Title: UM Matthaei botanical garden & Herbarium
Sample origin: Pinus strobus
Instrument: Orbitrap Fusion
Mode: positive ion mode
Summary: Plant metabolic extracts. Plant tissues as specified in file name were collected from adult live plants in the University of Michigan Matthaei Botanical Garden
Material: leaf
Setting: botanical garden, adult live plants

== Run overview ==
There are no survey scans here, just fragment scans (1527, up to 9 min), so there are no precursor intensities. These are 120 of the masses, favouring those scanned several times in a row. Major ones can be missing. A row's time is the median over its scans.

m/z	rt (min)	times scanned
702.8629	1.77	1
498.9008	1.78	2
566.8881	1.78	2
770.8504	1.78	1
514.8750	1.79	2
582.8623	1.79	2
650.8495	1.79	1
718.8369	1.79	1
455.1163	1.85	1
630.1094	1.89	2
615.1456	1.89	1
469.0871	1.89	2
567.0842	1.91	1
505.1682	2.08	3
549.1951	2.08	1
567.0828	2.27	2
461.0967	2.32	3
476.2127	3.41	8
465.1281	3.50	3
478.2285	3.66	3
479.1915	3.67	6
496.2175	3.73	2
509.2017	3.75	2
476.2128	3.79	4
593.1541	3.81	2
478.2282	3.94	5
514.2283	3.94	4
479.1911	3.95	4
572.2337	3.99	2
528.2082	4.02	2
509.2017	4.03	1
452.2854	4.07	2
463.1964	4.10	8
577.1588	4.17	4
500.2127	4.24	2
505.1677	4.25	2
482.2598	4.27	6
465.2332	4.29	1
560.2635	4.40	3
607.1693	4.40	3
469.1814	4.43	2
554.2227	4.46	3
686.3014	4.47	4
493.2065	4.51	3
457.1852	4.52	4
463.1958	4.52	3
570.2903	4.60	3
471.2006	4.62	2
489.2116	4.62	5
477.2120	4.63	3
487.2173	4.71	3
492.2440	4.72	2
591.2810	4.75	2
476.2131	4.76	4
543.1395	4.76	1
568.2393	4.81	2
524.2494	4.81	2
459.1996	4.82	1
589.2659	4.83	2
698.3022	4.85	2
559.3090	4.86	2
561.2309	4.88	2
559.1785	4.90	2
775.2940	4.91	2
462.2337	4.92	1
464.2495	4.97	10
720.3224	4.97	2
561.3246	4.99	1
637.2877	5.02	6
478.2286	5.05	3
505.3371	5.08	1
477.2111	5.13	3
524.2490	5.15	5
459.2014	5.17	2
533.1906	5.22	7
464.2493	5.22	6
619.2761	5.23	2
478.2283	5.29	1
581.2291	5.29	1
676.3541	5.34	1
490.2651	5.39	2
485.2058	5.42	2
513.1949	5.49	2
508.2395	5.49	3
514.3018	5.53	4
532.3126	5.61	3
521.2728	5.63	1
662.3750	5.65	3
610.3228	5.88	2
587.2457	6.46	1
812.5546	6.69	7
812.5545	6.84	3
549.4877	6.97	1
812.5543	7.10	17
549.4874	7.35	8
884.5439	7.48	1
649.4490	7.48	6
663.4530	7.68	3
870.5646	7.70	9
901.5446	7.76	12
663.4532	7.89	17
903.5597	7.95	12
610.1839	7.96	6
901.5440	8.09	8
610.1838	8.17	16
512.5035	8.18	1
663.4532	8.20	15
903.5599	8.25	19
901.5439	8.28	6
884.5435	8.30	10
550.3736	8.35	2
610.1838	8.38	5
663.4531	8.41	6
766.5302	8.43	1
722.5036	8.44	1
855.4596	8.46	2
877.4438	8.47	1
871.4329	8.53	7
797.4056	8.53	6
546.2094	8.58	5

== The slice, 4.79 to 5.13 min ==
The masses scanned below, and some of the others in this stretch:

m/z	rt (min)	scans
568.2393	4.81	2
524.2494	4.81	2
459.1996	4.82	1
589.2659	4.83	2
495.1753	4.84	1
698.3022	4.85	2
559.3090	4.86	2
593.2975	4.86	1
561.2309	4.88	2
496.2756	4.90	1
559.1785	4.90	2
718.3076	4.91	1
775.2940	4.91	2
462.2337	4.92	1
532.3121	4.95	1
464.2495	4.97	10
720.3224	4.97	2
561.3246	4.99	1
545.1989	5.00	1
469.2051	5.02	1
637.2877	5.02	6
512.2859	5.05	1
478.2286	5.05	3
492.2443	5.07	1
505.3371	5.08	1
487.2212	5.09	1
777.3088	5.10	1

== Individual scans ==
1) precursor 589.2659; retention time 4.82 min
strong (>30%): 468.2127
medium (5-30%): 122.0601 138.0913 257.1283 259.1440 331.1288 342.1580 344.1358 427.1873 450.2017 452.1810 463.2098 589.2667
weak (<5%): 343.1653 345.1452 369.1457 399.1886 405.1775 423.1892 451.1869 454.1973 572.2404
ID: Likely formula C32H36N4O7 ([M+H]+, ion C32H37N4O7+). Class: Tetrapyrroles and derivatives.
Peak assignments: 122.0601 = C7H8NO+; 138.0913 = C8H12NO+; 257.1283 = C15H17N2O2+; 259.1440 = C15H19N2O2+; 331.1288 = C17H19N2O5+; 345.1452 = C18H21N2O5+; 427.1873 = C23H27N2O6+; 450.2017 = C25H28N3O5+; 451.1869 = C25H27N2O6+; 452.1810 = C24H26N3O6+; 468.2127 = C25H30N3O6+; 589.2667 = C32H37N4O7+ (precursor)

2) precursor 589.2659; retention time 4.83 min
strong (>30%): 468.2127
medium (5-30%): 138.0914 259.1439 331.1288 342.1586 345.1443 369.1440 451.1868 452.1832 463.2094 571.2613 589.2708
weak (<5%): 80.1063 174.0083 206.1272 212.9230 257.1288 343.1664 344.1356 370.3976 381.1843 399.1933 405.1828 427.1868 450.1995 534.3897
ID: Likely formula C32H36N4O7 ([M+H]+, ion C32H37N4O7+). Class: Tetrapyrroles and derivatives.
Peak assignments: 138.0914 = C8H12NO+; 257.1288 = C15H17N2O2+; 259.1439 = C15H19N2O2+; 331.1288 = C17H19N2O5+; 343.1664 = C19H23N2O4+; 345.1443 = C18H21N2O5+; 369.1440 = C20H21N2O5+; 399.1933 = C22H27N2O5+; 405.1828 = C24H25N2O4+; 427.1868 = C23H27N2O6+; 451.1868 = C25H27N2O6+; 452.1832 = C24H26N3O6+; 468.2127 = C25H30N3O6+; 589.2708 = C32H37N4O7+ (precursor)

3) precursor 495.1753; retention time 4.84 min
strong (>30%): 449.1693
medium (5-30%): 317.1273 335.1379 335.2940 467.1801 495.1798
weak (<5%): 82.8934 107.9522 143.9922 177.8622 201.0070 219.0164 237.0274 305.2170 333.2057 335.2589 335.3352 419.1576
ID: Neutral losses: CO to 467.1801, CH2O2 to 449.1693. Formula candidates: C18H31N4O10S+, score 0.21. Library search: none.

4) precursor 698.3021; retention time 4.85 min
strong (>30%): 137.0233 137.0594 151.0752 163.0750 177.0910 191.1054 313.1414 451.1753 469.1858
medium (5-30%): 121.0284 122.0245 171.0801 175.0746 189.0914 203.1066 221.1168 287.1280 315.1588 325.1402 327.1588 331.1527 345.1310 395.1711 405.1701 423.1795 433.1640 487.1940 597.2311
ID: Likely formula C33H44O15 ([M+NH4]+, ion C33H48NO15+).
Peak assignments: 121.0284 = C7H5O2+; 137.0233 = C7H5O3+; 137.0594 = C8H9O2+; 151.0752 = C9H11O2+; 163.0750 = C10H11O2+; 171.0801 = C12H11O+; 175.0746 = C11H11O2+; 177.0910 = C11H13O2+; 189.0914 = C12H13O2+; 203.1066 = C13H15O2+; 221.1168 = C13H17O3+; 287.1280 = C17H19O4+; 315.1588 = C19H23O4+; 327.1588 = C20H23O4+; 331.1527 = C19H23O5+; 395.1711 = C20H27O8+; 597.2311 = C32H37O11+

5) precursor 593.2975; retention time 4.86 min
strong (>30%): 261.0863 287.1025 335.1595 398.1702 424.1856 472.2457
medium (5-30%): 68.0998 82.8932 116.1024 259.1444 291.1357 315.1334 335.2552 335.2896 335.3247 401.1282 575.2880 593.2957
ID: Best ion formula, uncertain: C32H41N4O7+.
Peak assignments: 259.1444 = C15H19N2O2+; 261.0863 = C13H13N2O4+; 287.1025 = C15H15N2O4+; 291.1357 = C15H19N2O4+; 315.1334 = C17H19N2O4+; 335.1595 = C17H23N2O5+; 398.1702 = C21H24N3O5+; 424.1856 = C23H26N3O5+; 472.2457 = C25H34N3O6+; 575.2880 = C32H39N4O6+ loss of H2O; 593.2957 = C32H41N4O7+ (precursor)

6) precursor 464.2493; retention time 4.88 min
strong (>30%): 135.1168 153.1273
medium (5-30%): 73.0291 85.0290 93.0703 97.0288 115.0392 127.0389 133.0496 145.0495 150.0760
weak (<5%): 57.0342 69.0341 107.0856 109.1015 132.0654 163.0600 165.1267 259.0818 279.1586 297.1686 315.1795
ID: Likely formula C21H34O10 ([M+NH4]+, ion C21H38NO10+). Class: Prenol lipids.
Peak assignments: 73.0291 = C3H5O2+; 85.0290 = C4H5O2+; 93.0703 = C7H9+; 97.0288 = C5H5O2+; 107.0856 = C8H11+; 115.0392 = C5H7O3+; 127.0389 = C6H7O3+; 133.0496 = C5H9O4+; 135.1168 = C10H15+; 145.0495 = C6H9O4+; 150.0760 = C5H12NO4+; 153.1273 = C10H17O+; 163.0600 = C6H11O5+

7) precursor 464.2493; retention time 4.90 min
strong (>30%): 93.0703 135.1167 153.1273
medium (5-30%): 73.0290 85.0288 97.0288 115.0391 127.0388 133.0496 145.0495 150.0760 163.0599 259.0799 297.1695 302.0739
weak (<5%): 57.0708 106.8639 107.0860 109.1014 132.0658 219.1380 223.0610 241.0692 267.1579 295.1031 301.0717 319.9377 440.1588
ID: Likely formula C21H34O10 ([M+NH4]+, ion C21H38NO10+). Class: Prenol lipids.
Peak assignments: 73.0290 = C3H5O2+; 85.0288 = C4H5O2+; 93.0703 = C7H9+; 97.0288 = C5H5O2+; 109.1014 = C8H13+; 115.0391 = C5H7O3+; 127.0388 = C6H7O3+; 133.0496 = C5H9O4+; 135.1167 = C10H15+; 145.0495 = C6H9O4+; 150.0760 = C5H12NO4+; 153.1273 = C10H17O+; 163.0599 = C6H11O5+; 295.1031 = C11H19O9+; 297.1695 = C16H25O5+

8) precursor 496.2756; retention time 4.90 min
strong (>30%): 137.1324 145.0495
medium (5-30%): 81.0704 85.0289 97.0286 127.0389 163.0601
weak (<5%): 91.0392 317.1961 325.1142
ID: Tentatively Jasminoside N, CC(C)=CCCC(C)=CCOC1OC(COC2OC(CO)C(O)C(O)C2O)C(O)C(O)C1O or a related isomer (C22H38O11, [M+NH4]+). Class: Prenol lipids.
Possible structures for C22H38O11 [M+NH4]+ (probability): Jasminoside N, CC(C)=CCCC(C)=CCOC1OC(COC2OC(CO)C(O)C(O)C2O)C(O)C(O)C1O: 12%; C=CC(C)(CCC=C(C)C)OC1OC(CO)C(OC2OC(CO)C(O)C(O)C2O)C(O)C1O: 9%; CC(C)=CCCC(C)=CCOC1OC(CO)C(OC2OC(CO)C(O)C(O)C2O)C(O)C1O: 6%; C=CC(C)(CCC=C(C)C)OC1OC(COC2OC(CO)C(O)C(O)C2O)C(O)C(O)C1O (in silico): 3%; not listed: 70%
Peak assignments: 81.0704 = C6H9+; 85.0289 = C4H5O2+; 97.0286 = C5H5O2+; 127.0389 = C6H7O3+; 137.1324 = C10H17+; 145.0495 = C6H9O4+; 163.0601 = C6H11O5+

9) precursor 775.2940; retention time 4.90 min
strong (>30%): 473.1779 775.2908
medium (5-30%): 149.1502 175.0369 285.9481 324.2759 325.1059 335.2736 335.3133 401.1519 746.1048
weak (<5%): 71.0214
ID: Best ion formula, uncertain: C37H47N2O16+. This ion alone may not settle the call.
Peak assignments: 325.1059 = C19H17O5+; 335.2736 = C25H35+; 473.1779 = C20H29N2O11+; 775.2908 = C37H47N2O16+ (precursor)

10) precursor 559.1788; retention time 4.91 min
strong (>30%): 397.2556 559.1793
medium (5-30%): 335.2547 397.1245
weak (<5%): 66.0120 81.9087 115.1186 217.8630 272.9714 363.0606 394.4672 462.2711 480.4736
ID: Best ion formula, uncertain: C26H32NaO12+. A better scan would help confirm this.

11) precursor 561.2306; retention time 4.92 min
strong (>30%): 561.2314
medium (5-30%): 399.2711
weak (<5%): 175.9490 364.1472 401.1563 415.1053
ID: Best ion formula, uncertain: C27H38NaO11+. This ion alone may not settle the call.

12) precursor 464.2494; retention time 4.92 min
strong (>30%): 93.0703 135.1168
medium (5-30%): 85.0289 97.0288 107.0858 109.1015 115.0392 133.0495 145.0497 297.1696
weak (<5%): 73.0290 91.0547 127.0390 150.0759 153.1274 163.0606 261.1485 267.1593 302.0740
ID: Formula C21H34O10, ion [M+NH4]+. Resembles [(1S,5R)-6,6-Dimethylbicyclo[3.1.1]hept-2-en-2-yl]methyl 6-O-alpha-L-arabinopyranosyl-beta-D-glucopyranoside (CC1(C)C2CC=C(COC3OC(COC4OCC(O)C(O)C4O)C(O)C(O)C3O)C1C2) but not peak for peak; possibly an isomer. Compound class: Lipids and lipid-like molecules / Prenol lipids.
Peak assignments: 73.0290 = C3H5O2+; 85.0289 = C4H5O2+; 91.0547 = C7H7+; 93.0703 = C7H9+; 97.0288 = C5H5O2+; 107.0858 = C8H11+; 115.0392 = C5H7O3+; 127.0390 = C6H7O3+; 133.0495 = C5H9O4+; 135.1168 = C10H15+; 145.0497 = C6H9O4+; 150.0759 = C5H12NO4+; 153.1274 = C10H17O+; 163.0606 = C6H11O5+; 267.1593 = C15H23O4+; 297.1696 = C16H25O5+

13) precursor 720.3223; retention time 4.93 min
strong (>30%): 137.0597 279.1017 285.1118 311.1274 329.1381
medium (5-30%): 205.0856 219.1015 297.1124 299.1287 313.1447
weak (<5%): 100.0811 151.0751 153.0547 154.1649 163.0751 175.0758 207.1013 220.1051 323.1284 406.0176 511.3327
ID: Likely formula C36H46O14 ([M+NH4]+, ion C36H50NO14+).
Peak assignments: 137.0597 = C8H9O2+; 151.0751 = C9H11O2+; 205.0856 = C12H13O3+; 207.1013 = C12H15O3+; 219.1015 = C13H15O3+; 279.1017 = C18H15O3+; 285.1118 = C17H17O4+; 297.1124 = C18H17O4+; 299.1287 = C18H19O4+; 311.1274 = C19H19O4+; 313.1447 = C19H21O4+; 323.1284 = C20H19O4+; 329.1381 = C19H21O5+

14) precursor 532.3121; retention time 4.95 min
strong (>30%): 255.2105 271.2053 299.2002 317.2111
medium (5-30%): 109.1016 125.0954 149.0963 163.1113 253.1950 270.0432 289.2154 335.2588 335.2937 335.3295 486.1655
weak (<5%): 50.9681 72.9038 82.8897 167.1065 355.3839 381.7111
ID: Likely formula C26H42O10 ([M+NH4]+, ion C26H46NO10+). Class: Prenol lipids.
Peak assignments: 109.1016 = C8H13+; 125.0954 = C8H13O+; 149.0963 = C10H13O+; 163.1113 = C11H15O+; 167.1065 = C10H15O2+; 253.1950 = C19H25+; 255.2105 = C19H27+; 271.2053 = C19H27O+; 289.2154 = C19H29O2+; 335.2588 = C21H35O3+; 335.2937 = C22H39O2+; 335.3295 = C23H43O+

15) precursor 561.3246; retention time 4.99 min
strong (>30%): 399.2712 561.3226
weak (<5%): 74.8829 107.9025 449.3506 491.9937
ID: Tentatively CCCCCCCCCCCCCCOC1OC(CO)C(OC2OC(CO)C(O)C(O)C2O)C(O)C1O or a related isomer (C26H50O11, [M+Na]+).
Peak assignments: 399.2712 = C20H40NaO6+; 561.3226 = C26H50NaO11+ (precursor)

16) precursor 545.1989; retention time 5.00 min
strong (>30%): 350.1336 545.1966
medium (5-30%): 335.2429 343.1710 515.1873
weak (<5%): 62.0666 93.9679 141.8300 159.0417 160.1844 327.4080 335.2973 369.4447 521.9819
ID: Best ion formula, uncertain: C26H34NaO11+.
Peak assignments: 159.0417 = C8H8NaO2+; 343.1710 = C24H23O2+; 350.1336 = C16H23NaO7+•; 515.1873 = C25H32NaO10+ loss of CH2O; 545.1966 = C26H34NaO11+ (precursor)

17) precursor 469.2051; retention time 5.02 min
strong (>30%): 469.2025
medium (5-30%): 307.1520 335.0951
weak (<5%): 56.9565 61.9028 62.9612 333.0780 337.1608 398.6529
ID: Appears at about the same time as scan 12, and together they fit one molecule, C21H34O10, as [M+NH4]+ there and [M+Na]+ here. That would make the ion C21H34NaO10+.
Possible structures for C21H34O10 [M+Na]+ (probability): CC1(C)C2CC=C(COC3OC(COC4OC(CO)C(O)C4O)C(O)C(O)C3O)C1C2: 10%; CC1(C)C2CC=C(COC3OC(COC4OCC(O)C(O)C4O)C(O)C(O)C3O)C1C2: 7%; not listed: 83%
Peak assignments: 307.1520 = C15H24NaO5+; 333.0780 = C11H18NaO10+; 335.0951 = C11H20NaO10+; 337.1608 = C16H26NaO6+; 469.2025 = C21H34NaO10+ (precursor)

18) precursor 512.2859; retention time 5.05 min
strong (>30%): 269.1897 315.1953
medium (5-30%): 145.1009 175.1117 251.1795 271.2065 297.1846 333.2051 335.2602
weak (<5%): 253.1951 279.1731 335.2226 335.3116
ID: Likely formula C26H38O9 ([M+NH4]+, ion C26H42NO9+).
Peak assignments: 145.1009 = C11H13+; 175.1117 = C12H15O+; 251.1795 = C19H23+; 269.1897 = C19H25O+; 271.2065 = C19H27O+; 315.1953 = C20H27O3+; 333.2051 = C20H29O4+

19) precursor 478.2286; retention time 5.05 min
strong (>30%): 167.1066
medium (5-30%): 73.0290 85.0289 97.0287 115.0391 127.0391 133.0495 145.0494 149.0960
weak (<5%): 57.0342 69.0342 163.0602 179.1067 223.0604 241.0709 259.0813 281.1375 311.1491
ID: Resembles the [M+NH4]+ spectrum of jasminoside R (CC1=C(C(=O)OC2OC(COC3OC(CO)C(O)C(O)C3O)C(O)C(O)C2O)C(C)(C)CC=C1, m/z 508.2389); the precursor differs by -CH2O. Likely C21H32O11, observed as [M+NH4]+. The formula is firmer than the structure.
Peak assignments: 57.0342 = C3H5O+; 69.0342 = C4H5O+; 73.0290 = C3H5O2+; 85.0289 = C4H5O2+; 97.0287 = C5H5O2+; 115.0391 = C5H7O3+; 127.0391 = C6H7O3+; 133.0495 = C5H9O4+; 145.0494 = C6H9O4+; 149.0960 = C10H13O+; 163.0602 = C6H11O5+; 167.1066 = C10H15O2+; 223.0604 = C11H11O5+; 241.0709 = C11H13O6+; 259.0813 = C11H15O7+; 281.1375 = C15H21O5+; 311.1491 = C16H23O6+

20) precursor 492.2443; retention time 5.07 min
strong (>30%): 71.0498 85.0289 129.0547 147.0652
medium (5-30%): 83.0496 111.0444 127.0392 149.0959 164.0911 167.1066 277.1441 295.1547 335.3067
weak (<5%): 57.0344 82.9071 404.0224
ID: Likely formula C22H34O11 ([M+NH4]+, ion C22H38NO11+). Class: Organooxygen compounds.
Peak assignments: 57.0344 = C3H5O+; 71.0498 = C4H7O+; 83.0496 = C5H7O+; 85.0289 = C4H5O2+; 111.0444 = C6H7O2+; 127.0392 = C6H7O3+; 129.0547 = C6H9O3+; 147.0652 = C6H11O4+; 149.0959 = C10H13O+; 164.0911 = C6H14NO4+; 167.1066 = C10H15O2+; 295.1547 = C16H23O5+

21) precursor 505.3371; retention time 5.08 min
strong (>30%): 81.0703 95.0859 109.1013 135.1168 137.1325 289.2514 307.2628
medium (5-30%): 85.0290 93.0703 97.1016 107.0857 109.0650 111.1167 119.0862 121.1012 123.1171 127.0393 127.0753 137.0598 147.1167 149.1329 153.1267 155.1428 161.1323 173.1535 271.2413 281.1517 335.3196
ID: Small ions: 161.1323 C12H17+, 149.1329 C11H17+, 147.1167 C11H15+, 137.1325 C10H17+, 135.1168 C10H15+, 127.0393 C6H7O3+, 123.1171 C9H15+, 121.1012 C9H13+, 119.0862 C9H11+, 111.1167 C8H15+, 109.1013 C8H13+, 109.0650 C7H9O+, 107.0857 C8H11+, 97.1016 C7H13+, 95.0859 C7H11+, 93.0703 C7H9+, 85.0290 C4H5O2+, 81.0703 C6H9+. Formula: undetermined. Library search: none.

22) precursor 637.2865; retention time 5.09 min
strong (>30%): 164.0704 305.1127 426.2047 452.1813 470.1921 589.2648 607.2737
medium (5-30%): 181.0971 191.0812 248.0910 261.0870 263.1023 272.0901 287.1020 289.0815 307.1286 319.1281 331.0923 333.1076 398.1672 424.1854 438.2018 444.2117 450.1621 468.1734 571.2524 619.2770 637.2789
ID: Formula candidates: C33H41N4O9+, score 0.14. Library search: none.

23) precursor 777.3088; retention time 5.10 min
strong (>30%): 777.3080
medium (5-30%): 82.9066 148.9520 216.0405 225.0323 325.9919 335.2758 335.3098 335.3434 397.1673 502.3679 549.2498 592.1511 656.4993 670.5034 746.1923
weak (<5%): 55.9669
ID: Best ion formula, uncertain: C40H50NaO14+. A better scan would help confirm this.

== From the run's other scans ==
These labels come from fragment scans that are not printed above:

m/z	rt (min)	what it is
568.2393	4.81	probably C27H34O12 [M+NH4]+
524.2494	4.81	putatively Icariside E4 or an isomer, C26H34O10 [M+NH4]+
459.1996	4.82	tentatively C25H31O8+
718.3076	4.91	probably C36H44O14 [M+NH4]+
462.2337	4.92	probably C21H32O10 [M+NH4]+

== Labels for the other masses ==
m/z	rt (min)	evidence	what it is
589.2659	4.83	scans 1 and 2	probably C32H36N4O7 [M+H]+
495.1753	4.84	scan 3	unassigned
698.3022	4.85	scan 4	probably C33H44O15 [M+NH4]+
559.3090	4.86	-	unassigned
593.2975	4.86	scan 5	tentatively C32H41N4O7+
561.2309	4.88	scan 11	tentatively C27H38NaO11+
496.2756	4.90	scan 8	tentatively Jasminoside N or an isomer, C22H38O11 [M+NH4]+
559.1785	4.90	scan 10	tentatively C26H32NaO12+
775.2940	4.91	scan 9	tentatively C37H47N2O16+
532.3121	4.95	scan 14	probably C26H42O10 [M+NH4]+
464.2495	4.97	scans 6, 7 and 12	tentatively [(1S,5R)-6,6-Dimethylbicyclo[3.1.1]hept-2-en-2-yl]methyl 6-O-alpha-L-arabinopyranosyl-beta-D-glucopyranoside or an isomer, C21H34O10 [M+NH4]+
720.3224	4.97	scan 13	probably C36H46O14 [M+NH4]+
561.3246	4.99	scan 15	tentatively CCCCCCCCCCCCCCOC1OC(CO)C(OC2OC(CO)C(O)C(O)C2O)C(O)C1O or an isomer, C26H50O11 [M+Na]+
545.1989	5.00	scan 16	tentatively C26H34NaO11+
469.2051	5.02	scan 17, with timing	probably [M+Na]+ of the molecule that gives 464.2495 (C21H34O10)
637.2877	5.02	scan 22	unassigned
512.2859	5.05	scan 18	probably C26H38O9 [M+NH4]+
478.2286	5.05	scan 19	probably C21H32O11 [M+NH4]+
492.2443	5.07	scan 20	probably C22H34O11 [M+NH4]+
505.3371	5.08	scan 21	unassigned
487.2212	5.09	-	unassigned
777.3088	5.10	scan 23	tentatively C40H50NaO14+

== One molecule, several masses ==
- At 4.97 min, 2 masses probably come from one molecule, tentatively [(1S,5R)-6,6-Dimethylbicyclo[3.1.1]hept-2-en-2-yl]methyl 6-O-alpha-L-arabinopyranosyl-beta-D-glucopyranoside or an isomer (C21H34O10): 464.2495 [M+NH4]+ and 469.2051 [M+Na]+.